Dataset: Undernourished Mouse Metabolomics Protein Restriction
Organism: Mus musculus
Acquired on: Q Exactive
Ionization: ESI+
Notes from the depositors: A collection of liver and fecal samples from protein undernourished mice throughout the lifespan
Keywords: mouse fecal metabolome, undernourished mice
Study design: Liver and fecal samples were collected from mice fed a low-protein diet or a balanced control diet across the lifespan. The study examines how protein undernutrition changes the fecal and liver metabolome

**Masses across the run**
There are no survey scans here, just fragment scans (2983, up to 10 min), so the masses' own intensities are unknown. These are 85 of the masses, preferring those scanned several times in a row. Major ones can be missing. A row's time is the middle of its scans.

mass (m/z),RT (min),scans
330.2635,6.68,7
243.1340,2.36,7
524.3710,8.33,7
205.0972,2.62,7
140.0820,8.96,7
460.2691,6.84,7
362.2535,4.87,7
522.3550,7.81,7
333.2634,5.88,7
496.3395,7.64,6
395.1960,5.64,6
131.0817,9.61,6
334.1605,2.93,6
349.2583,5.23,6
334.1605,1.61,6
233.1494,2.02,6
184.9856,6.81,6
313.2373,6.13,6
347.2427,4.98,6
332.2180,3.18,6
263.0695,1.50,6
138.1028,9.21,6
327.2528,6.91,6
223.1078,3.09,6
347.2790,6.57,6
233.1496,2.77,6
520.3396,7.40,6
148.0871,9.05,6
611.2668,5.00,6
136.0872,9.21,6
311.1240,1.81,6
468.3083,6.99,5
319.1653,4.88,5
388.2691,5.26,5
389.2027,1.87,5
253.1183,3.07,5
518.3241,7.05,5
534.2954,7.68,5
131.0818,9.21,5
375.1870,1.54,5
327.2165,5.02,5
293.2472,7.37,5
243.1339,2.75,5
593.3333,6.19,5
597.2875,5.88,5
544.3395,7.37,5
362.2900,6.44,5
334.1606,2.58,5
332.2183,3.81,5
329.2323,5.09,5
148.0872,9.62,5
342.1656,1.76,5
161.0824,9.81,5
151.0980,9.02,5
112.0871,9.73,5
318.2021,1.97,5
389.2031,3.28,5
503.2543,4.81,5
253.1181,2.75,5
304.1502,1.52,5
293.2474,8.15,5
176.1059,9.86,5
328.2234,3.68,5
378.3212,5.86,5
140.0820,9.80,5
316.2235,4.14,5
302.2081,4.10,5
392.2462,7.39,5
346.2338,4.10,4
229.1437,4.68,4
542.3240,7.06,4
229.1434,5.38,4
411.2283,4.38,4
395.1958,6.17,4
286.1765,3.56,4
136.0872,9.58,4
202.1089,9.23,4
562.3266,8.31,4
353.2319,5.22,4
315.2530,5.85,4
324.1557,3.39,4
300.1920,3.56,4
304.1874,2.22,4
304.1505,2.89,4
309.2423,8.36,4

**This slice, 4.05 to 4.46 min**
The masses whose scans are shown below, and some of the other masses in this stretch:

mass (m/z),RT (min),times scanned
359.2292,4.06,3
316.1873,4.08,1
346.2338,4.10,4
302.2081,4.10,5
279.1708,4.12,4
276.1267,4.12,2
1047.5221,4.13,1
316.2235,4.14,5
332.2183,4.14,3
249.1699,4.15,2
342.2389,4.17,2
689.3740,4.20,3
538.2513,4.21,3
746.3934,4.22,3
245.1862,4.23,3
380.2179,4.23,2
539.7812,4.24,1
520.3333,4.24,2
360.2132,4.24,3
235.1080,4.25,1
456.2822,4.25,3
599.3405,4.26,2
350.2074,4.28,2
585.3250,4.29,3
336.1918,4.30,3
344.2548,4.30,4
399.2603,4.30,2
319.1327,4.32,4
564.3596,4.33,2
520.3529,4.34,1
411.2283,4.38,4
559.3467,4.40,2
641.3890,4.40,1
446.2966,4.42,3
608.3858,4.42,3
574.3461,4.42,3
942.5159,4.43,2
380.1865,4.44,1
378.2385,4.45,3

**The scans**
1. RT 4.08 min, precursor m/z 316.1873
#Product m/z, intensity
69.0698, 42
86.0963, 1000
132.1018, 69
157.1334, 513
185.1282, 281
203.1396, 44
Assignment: Ion C14H26N3O5+, likely [M+H]+ of C14H25N3O5; structure open. Confidence 0.80.
Peaks: 69.0698 C5H9+; 86.0963 C5H12N+; 132.1018 C6H14NO2+; 157.1334 C8H17N2O+; 185.1282 C9H17N2O2+; 203.1396 C9H19N2O3+

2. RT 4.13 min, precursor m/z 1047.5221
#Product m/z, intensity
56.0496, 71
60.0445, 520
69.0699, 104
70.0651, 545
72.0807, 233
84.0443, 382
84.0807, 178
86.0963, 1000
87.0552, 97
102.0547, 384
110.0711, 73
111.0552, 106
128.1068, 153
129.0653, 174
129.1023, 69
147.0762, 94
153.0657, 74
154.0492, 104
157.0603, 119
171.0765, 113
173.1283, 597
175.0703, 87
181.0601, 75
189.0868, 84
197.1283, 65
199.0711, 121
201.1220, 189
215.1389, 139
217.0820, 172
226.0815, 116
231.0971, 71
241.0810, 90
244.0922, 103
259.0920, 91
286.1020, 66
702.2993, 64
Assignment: Small ions: 173.1283 C8H17N2O2+, 171.0765 C7H11N2O3+, 157.0603 C6H9N2O3+, 153.0657 C7H9N2O2+, 147.0762 C5H11N2O3+, 129.1023 C6H13N2O+, 129.0653 C5H9N2O2+, 128.1068 C7H14NO+, 111.0552 C5H7N2O+, 110.0711 C5H8N3+, 102.0547 C4H8NO2+, 87.0552 C3H7N2O+, 86.0963 C5H12N+, 84.0807 C5H10N+, 84.0443 C4H6NO+, 72.0807 C4H10N+, 70.0651 C4H8N+, 69.0699 C5H9+, 60.0445 C2H6NO+, 56.0496 C3H6N+.

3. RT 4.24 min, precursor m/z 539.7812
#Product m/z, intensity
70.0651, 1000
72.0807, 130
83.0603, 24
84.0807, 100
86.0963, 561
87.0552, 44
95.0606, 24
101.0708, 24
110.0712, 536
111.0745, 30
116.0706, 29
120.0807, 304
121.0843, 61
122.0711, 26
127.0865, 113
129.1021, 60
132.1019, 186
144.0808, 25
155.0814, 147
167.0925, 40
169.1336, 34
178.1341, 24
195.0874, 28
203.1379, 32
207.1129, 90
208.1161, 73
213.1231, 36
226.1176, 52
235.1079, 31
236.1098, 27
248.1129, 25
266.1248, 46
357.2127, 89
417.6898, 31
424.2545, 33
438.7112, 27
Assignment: Small ions: 155.0814 C7H11N2O2+, 132.1019 C6H14NO2+, 129.1021 C6H13N2O+, 127.0865 C6H11N2O+, 120.0807 C8H10N+, 110.0712 C5H8N3+, 86.0963 C5H12N+, 84.0807 C5H10N+, 72.0807 C4H10N+, 70.0651 C4H8N+.

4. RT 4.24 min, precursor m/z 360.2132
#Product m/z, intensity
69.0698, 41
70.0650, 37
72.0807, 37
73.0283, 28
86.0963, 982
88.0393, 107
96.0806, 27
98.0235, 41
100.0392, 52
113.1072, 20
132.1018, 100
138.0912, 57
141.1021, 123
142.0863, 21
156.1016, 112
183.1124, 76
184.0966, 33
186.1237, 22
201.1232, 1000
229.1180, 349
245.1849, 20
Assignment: Ion C16H30N3O6+, likely [M+H]+ of C16H29N3O6; structure open. Confidence 0.97. Likely class: Polypeptides.
Peaks: 69.0698 C5H9+; 86.0963 C5H12N+; 88.0393 C3H6NO2+; 98.0235 C4H4NO2+; 100.0392 C4H6NO2+; 132.1018 C6H14NO2+; 138.0912 C8H12NO+; 141.1021 C7H13N2O+; 156.1016 C8H14NO2+; 183.1124 C9H15N2O2+; 201.1232 C9H17N2O3+; 229.1180 C10H17N2O4+
Possible structures for C16H29N3O6 [M+H]+ (probability): 11% Asp-Ile-Ile, CCC(C)C(NC(=O)C(NC(=O)C(N)CC(=O)O)C(C)CC)C(=O)O; 8% Asp-Leu-Ile, CCC(C)C(NC(=O)C(CC(C)C)NC(=O)C(N)CC(=O)O)C(=O)O; 7% Asp-Leu-Leu, CC(C)CC(NC(=O)C(CC(C)C)NC(=O)C(N)CC(=O)O)C(=O)O; 7% Asp-Ile-Leu, CCC(C)C(NC(=O)C(N)CC(=O)O)C(=O)NC(CC(C)C)C(=O)O; 67% something else

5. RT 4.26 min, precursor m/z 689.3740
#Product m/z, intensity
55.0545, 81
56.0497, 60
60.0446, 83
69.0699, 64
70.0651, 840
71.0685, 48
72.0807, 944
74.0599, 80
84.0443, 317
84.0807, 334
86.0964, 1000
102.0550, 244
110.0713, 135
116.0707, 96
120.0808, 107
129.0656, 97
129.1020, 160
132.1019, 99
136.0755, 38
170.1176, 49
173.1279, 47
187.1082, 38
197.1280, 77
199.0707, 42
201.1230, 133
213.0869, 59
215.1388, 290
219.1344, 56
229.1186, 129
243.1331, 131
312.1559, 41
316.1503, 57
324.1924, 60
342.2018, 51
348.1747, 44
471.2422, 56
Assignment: Ion C30H53N6O12+, likely [M+H]+ of C30H52N6O12; structure open. This scan alone may not settle the call. Confidence 0.76.
Peaks: 55.0545 C4H7+; 56.0497 C3H6N+; 60.0446 C2H6NO+; 69.0699 C5H9+; 70.0651 C4H8N+; 72.0807 C4H10N+; 74.0599 C3H8NO+; 84.0443 C4H6NO+; 84.0807 C5H10N+; 86.0964 C5H12N+; 102.0550 C4H8NO2+; 110.0713 C5H8N3+; 116.0707 C5H10NO2+; 120.0808 C8H10N+; 129.0656 C5H9N2O2+; 129.1020 C6H13N2O+; 132.1019 C6H14NO2+; 170.1176 C9H16NO2+; 173.1279 C8H17N2O2+; 197.1280 C10H17N2O2+; 199.0707 C8H11N2O4+; 201.1230 C9H17N2O3+; 213.0869 C9H13N2O4+; 215.1388 C10H19N2O3+; 243.1331 C11H19N2O4+; 312.1559 C14H22N3O5+; 316.1503 C13H22N3O6+; 324.1924 C16H26N3O4+; 342.2018 C16H28N3O5+; 348.1747 C26H22N+; 471.2422 C20H39O12+

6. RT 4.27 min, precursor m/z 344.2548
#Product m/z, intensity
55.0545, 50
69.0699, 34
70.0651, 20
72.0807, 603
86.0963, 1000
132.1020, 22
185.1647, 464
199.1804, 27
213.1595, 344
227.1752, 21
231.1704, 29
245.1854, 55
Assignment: Ion C17H34N3O4+, likely [M+H]+ of C17H33N3O4; structure open. Confidence 0.99. Likely class: Polypeptides.
Peaks: 55.0545 C4H7+; 72.0807 C4H10N+; 86.0963 C5H12N+; 185.1647 C10H21N2O+; 213.1595 C11H21N2O2+; 245.1854 C12H25N2O3+ loss of C5H9NO
Possible structures for C17H33N3O4 [M+H]+ (probability): 6% Val-Ile-Ile, CCC(C)C(NC(=O)C(NC(=O)C(N)C(C)C)C(C)CC)C(=O)O; 4% Val-Ile-Leu, CCC(C)C(NC(=O)C(N)C(C)C)C(=O)NC(CC(C)C)C(=O)O; 3% Val-Leu-Ile, CCC(C)C(NC(=O)C(CC(C)C)NC(=O)C(N)C(C)C)C(=O)O; 87% something else

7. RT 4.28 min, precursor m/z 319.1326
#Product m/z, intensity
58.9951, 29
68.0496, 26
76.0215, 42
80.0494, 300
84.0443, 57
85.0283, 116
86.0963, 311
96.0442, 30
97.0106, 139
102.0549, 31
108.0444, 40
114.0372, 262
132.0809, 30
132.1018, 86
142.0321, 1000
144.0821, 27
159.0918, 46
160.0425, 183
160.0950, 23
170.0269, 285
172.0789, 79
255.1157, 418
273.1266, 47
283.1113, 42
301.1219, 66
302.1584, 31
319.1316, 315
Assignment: Formula candidates: C13H23N2O5S+ 0.89. If right, neutral C13H22N2O5S, [M+H]+. If C13H23N2O5S+: assigned product ions: 301.1219 C13H21N2O4S+, 283.1113 C13H19N2O3S+, 273.1266 C12H21N2O3S+, 255.1157 C12H19N2O2S+, 172.0789 C8H14NOS+, 170.0269 C7H8NO2S+, 160.0425 C6H10NO2S+, 159.0918 C10H11N2+, 142.0321 C6H8NOS+, 132.1018 C6H14NO2+, 114.0372 C5H8NS+, 97.0106 C5H5S+, 86.0963 C5H12N+, 85.0283 C4H5O2+, 84.0443 C4H6NO+, 80.0494 C5H6N+, 76.0215 C2H6NS+. Precursor loses CH2O2 + H2O to 255.1157.

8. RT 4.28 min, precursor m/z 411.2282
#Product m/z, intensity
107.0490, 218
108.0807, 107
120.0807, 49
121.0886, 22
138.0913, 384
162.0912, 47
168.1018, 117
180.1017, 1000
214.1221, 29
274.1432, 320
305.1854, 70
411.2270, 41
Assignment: Ion C24H31N2O4+, likely [M+H]+ of C24H30N2O4; structure open. Confidence 0.89.
Peaks: 107.0490 C7H7O+; 108.0807 C7H10N+; 120.0807 C8H10N+; 138.0913 C8H12NO+; 162.0912 C10H12NO+; 168.1018 C9H14NO2+; 180.1017 C10H14NO2+; 274.1432 C16H20NO3+; 305.1854 C17H25N2O3+; 411.2270 C24H31N2O4+ precursor

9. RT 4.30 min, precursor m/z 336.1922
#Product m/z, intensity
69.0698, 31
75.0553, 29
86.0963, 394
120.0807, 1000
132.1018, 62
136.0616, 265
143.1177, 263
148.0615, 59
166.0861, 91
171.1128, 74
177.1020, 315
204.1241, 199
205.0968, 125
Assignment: Ion C17H26N3O4+, likely [M+H]+ of C17H25N3O4; structure open. This scan alone may not settle the call. Confidence 0.89.
Peaks: 86.0963 C5H12N+; 120.0807 C8H10N+; 132.1018 C6H14NO2+; 143.1177 C7H15N2O+; 166.0861 C9H12NO2+; 171.1128 C8H15N2O2+; 177.1020 C10H13N2O+; 205.0968 C11H13N2O2+
Possible structures for C17H25N3O4 [M+H]+ (probability): 24% Gly-Leu-Phe, CC(C)CC(NC(=O)CN)C(=O)NC(Cc1ccccc1)C(=O)O; 3% Gly-Ile-Phe, CCC(C)C(NC(=O)CN)C(=O)NC(Cc1ccccc1)C(=O)O; 73% something else

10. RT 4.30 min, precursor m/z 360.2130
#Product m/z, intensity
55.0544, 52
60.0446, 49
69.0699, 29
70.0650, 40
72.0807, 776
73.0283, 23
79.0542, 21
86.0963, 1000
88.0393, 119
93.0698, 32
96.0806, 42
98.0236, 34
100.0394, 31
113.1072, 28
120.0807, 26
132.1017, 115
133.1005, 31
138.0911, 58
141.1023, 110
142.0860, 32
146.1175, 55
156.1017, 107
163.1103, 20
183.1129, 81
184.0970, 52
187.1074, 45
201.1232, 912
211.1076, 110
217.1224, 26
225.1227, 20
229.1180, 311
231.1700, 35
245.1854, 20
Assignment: [M+H]+ of C16H29N3O6; a weak lead is Asp-Leu-Ile, CCC(C)C(NC(=O)C(CC(C)C)NC(=O)C(N)CC(=O)O)C(=O)O or something close to it. Confidence 0.51. Likely class: Polypeptides.
Peaks: 55.0544 C4H7+; 60.0446 C2H6NO+; 70.0650 C4H8N+; 72.0807 C4H10N+; 86.0963 C5H12N+; 88.0393 C3H6NO2+; 96.0806 C6H10N+; 132.1017 C6H14NO2+; 138.0911 C8H12NO+; 141.1023 C7H13N2O+; 146.1175 C7H16NO2+; 156.1017 C8H14NO2+; 183.1129 C9H15N2O2+; 184.0970 C9H14NO3+; 187.1074 C8H15N2O3+; 201.1232 C9H17N2O3+; 211.1076 C10H15N2O3+; 229.1180 C10H17N2O4+

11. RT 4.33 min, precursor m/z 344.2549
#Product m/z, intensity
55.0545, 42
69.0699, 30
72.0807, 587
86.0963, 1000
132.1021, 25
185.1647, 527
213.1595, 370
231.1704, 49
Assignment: Ion C17H34N3O4+, likely [M+H]+ of C17H33N3O4; structure open. Confidence 0.99. Likely class: Polypeptides.
Peaks: 55.0545 C4H7+; 72.0807 C4H10N+; 86.0963 C5H12N+; 185.1647 C10H21N2O+; 213.1595 C11H21N2O2+; 231.1704 C11H23N2O3+
Possible structures for C17H33N3O4 [M+H]+ (probability): 6% Val-Ile-Ile, CCC(C)C(NC(=O)C(NC(=O)C(N)C(C)C)C(C)CC)C(=O)O; 4% Val-Ile-Leu, CCC(C)C(NC(=O)C(N)C(C)C)C(=O)NC(CC(C)C)C(=O)O; 3% Val-Leu-Ile, CCC(C)C(NC(=O)C(CC(C)C)NC(=O)C(N)C(C)C)C(=O)O; 87% something else

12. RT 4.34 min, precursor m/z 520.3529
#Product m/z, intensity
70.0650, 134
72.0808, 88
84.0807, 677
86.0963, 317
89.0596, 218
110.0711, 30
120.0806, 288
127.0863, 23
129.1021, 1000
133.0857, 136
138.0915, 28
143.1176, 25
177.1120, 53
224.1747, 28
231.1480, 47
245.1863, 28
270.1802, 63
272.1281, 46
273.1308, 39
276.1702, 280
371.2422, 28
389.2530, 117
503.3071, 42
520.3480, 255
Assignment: Small ions: 133.0857 C6H13O3+, 129.1021 C6H13N2O+, 120.0806 C8H10N+, 89.0596 C4H9O2+, 86.0963 C5H12N+, 84.0807 C5H10N+, 72.0808 C4H10N+, 70.0650 C4H8N+.

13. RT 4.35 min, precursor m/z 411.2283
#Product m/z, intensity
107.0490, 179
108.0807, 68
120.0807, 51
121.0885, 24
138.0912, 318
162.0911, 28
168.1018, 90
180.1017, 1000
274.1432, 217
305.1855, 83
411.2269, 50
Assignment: Ion C24H31N2O4+, likely [M+H]+ of C24H30N2O4; structure open. Confidence 0.89.
Peaks: 107.0490 C7H7O+; 108.0807 C7H10N+; 120.0807 C8H10N+; 138.0912 C8H12NO+; 168.1018 C9H14NO2+; 180.1017 C10H14NO2+; 274.1432 C16H20NO3+; 305.1855 C17H25N2O3+; 411.2269 C24H31N2O4+ precursor

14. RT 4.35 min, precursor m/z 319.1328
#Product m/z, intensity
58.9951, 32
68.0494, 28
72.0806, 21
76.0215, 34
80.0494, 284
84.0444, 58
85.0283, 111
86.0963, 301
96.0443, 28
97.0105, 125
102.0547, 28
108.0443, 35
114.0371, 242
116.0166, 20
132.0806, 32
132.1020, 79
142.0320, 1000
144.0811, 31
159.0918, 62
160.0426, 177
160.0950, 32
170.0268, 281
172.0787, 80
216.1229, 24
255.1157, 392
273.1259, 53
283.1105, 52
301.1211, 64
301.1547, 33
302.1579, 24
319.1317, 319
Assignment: Formula candidates: C13H23N2O5S+ 0.81. If right, neutral C13H22N2O5S, [M+H]+. If C13H23N2O5S+: fragment formulas: 301.1211 C13H21N2O4S+, 283.1105 C13H19N2O3S+, 273.1259 C12H21N2O3S+, 255.1157 C12H19N2O2S+, 172.0787 C8H14NOS+, 170.0268 C7H8NO2S+, 160.0426 C6H10NO2S+, 159.0918 C10H11N2+, 142.0320 C6H8NOS+, 132.1020 C6H14NO2+, 114.0371 C5H8NS+, 97.0105 C5H5S+, 86.0963 C5H12N+, 85.0283 C4H5O2+, 84.0444 C4H6NO+, 80.0494 C5H6N+. Precursor loses CH2O2 + H2O to 255.1157.

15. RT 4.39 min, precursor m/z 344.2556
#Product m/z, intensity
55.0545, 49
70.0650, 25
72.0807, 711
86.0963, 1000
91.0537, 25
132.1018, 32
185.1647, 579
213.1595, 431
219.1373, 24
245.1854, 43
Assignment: Ion C17H34N3O4+, likely [M+H]+ of C17H33N3O4; structure open. Confidence 0.99. Likely class: Polypeptides.
Peaks: 55.0545 C4H7+; 72.0807 C4H10N+; 86.0963 C5H12N+; 185.1647 C10H21N2O+; 213.1595 C11H21N2O2+; 245.1854 C12H25N2O3+ loss of C5H9NO
Possible structures for C17H33N3O4 [M+H]+ (probability): 6% Val-Ile-Ile, CCC(C)C(NC(=O)C(NC(=O)C(N)C(C)C)C(C)CC)C(=O)O; 4% Val-Ile-Leu, CCC(C)C(NC(=O)C(N)C(C)C)C(=O)NC(CC(C)C)C(=O)O; 3% Val-Leu-Ile, CCC(C)C(NC(=O)C(CC(C)C)NC(=O)C(N)C(C)C)C(=O)O; 87% something else

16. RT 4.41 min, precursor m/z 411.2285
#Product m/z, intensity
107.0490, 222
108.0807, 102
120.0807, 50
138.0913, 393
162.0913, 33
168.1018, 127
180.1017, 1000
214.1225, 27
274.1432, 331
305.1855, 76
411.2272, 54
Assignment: Ion C24H31N2O4+, likely [M+H]+ of C24H30N2O4; structure open. Confidence 0.89.
Peaks: 107.0490 C7H7O+; 108.0807 C7H10N+; 120.0807 C8H10N+; 138.0913 C8H12NO+; 168.1018 C9H14NO2+; 180.1017 C10H14NO2+; 274.1432 C16H20NO3+; 305.1855 C17H25N2O3+; 411.2272 C24H31N2O4+ precursor

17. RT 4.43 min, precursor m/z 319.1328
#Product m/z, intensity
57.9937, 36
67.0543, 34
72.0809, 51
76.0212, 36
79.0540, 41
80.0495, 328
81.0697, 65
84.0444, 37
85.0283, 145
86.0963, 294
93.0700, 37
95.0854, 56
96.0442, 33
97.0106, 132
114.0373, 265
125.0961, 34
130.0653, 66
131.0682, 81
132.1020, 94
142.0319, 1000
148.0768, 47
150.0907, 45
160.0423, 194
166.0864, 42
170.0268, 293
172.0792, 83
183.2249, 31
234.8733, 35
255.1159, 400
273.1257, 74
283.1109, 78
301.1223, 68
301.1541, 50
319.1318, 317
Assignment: Formula candidates: C13H23N2O5S+ 0.69. If right, neutral C13H22N2O5S, [M+H]+. If C13H23N2O5S+: assigned product ions: 301.1223 C13H21N2O4S+, 283.1109 C13H19N2O3S+, 273.1257 C12H21N2O3S+, 255.1159 C12H19N2O2S+, 172.0792 C8H14NOS+, 170.0268 C7H8NO2S+, 166.0864 C9H12NO2+, 160.0423 C6H10NO2S+, 150.0907 C9H12NO+, 142.0319 C6H8NOS+, 132.1020 C6H14NO2+, 130.0653 C9H8N+, 114.0373 C5H8NS+, 97.0106 C5H5S+, 95.0854 C7H11+, 86.0963 C5H12N+, 85.0283 C4H5O2+, 81.0697 C6H9+, 80.0495 C5H6N+, 79.0540 C6H7+, 72.0809 C4H10N+. Precursor loses CH2O2 + H2O to 255.1159.

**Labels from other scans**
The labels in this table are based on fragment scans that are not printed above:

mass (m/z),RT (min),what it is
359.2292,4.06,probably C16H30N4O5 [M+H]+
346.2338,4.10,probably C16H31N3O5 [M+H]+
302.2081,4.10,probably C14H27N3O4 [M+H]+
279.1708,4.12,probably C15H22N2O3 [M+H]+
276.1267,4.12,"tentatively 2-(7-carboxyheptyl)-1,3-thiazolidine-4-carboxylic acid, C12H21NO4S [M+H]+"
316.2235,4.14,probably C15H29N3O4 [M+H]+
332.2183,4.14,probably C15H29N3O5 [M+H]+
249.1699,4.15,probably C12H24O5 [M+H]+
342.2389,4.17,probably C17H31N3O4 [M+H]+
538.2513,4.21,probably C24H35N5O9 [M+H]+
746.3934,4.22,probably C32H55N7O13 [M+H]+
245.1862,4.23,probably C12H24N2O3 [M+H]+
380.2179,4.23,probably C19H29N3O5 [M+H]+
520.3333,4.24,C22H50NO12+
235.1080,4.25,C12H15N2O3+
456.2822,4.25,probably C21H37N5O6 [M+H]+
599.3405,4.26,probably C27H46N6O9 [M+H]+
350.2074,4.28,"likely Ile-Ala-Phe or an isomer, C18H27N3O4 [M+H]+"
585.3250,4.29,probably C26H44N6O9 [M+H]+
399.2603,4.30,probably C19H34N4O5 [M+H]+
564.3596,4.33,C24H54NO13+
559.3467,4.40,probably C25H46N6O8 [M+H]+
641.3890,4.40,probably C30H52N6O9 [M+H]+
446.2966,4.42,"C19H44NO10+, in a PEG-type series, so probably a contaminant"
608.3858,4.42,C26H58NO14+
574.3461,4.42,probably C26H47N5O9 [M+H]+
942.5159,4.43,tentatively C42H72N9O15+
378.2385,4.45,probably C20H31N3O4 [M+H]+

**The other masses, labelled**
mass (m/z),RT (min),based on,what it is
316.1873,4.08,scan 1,probably C14H25N3O5 [M+H]+
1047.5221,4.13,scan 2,unknown
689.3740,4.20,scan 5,probably C30H52N6O12 [M+H]+
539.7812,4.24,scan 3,unknown
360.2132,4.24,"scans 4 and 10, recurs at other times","tentatively Asp-Leu-Ile or an isomer, C16H29N3O6 [M+H]+ (perhaps background, or a peak's tail)"
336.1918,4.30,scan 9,probably C17H25N3O4 [M+H]+
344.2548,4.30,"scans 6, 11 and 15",probably C17H33N3O4 [M+H]+
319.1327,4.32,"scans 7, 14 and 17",unknown
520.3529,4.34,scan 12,unknown
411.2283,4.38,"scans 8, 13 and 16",probably C24H30N2O4 [M+H]+
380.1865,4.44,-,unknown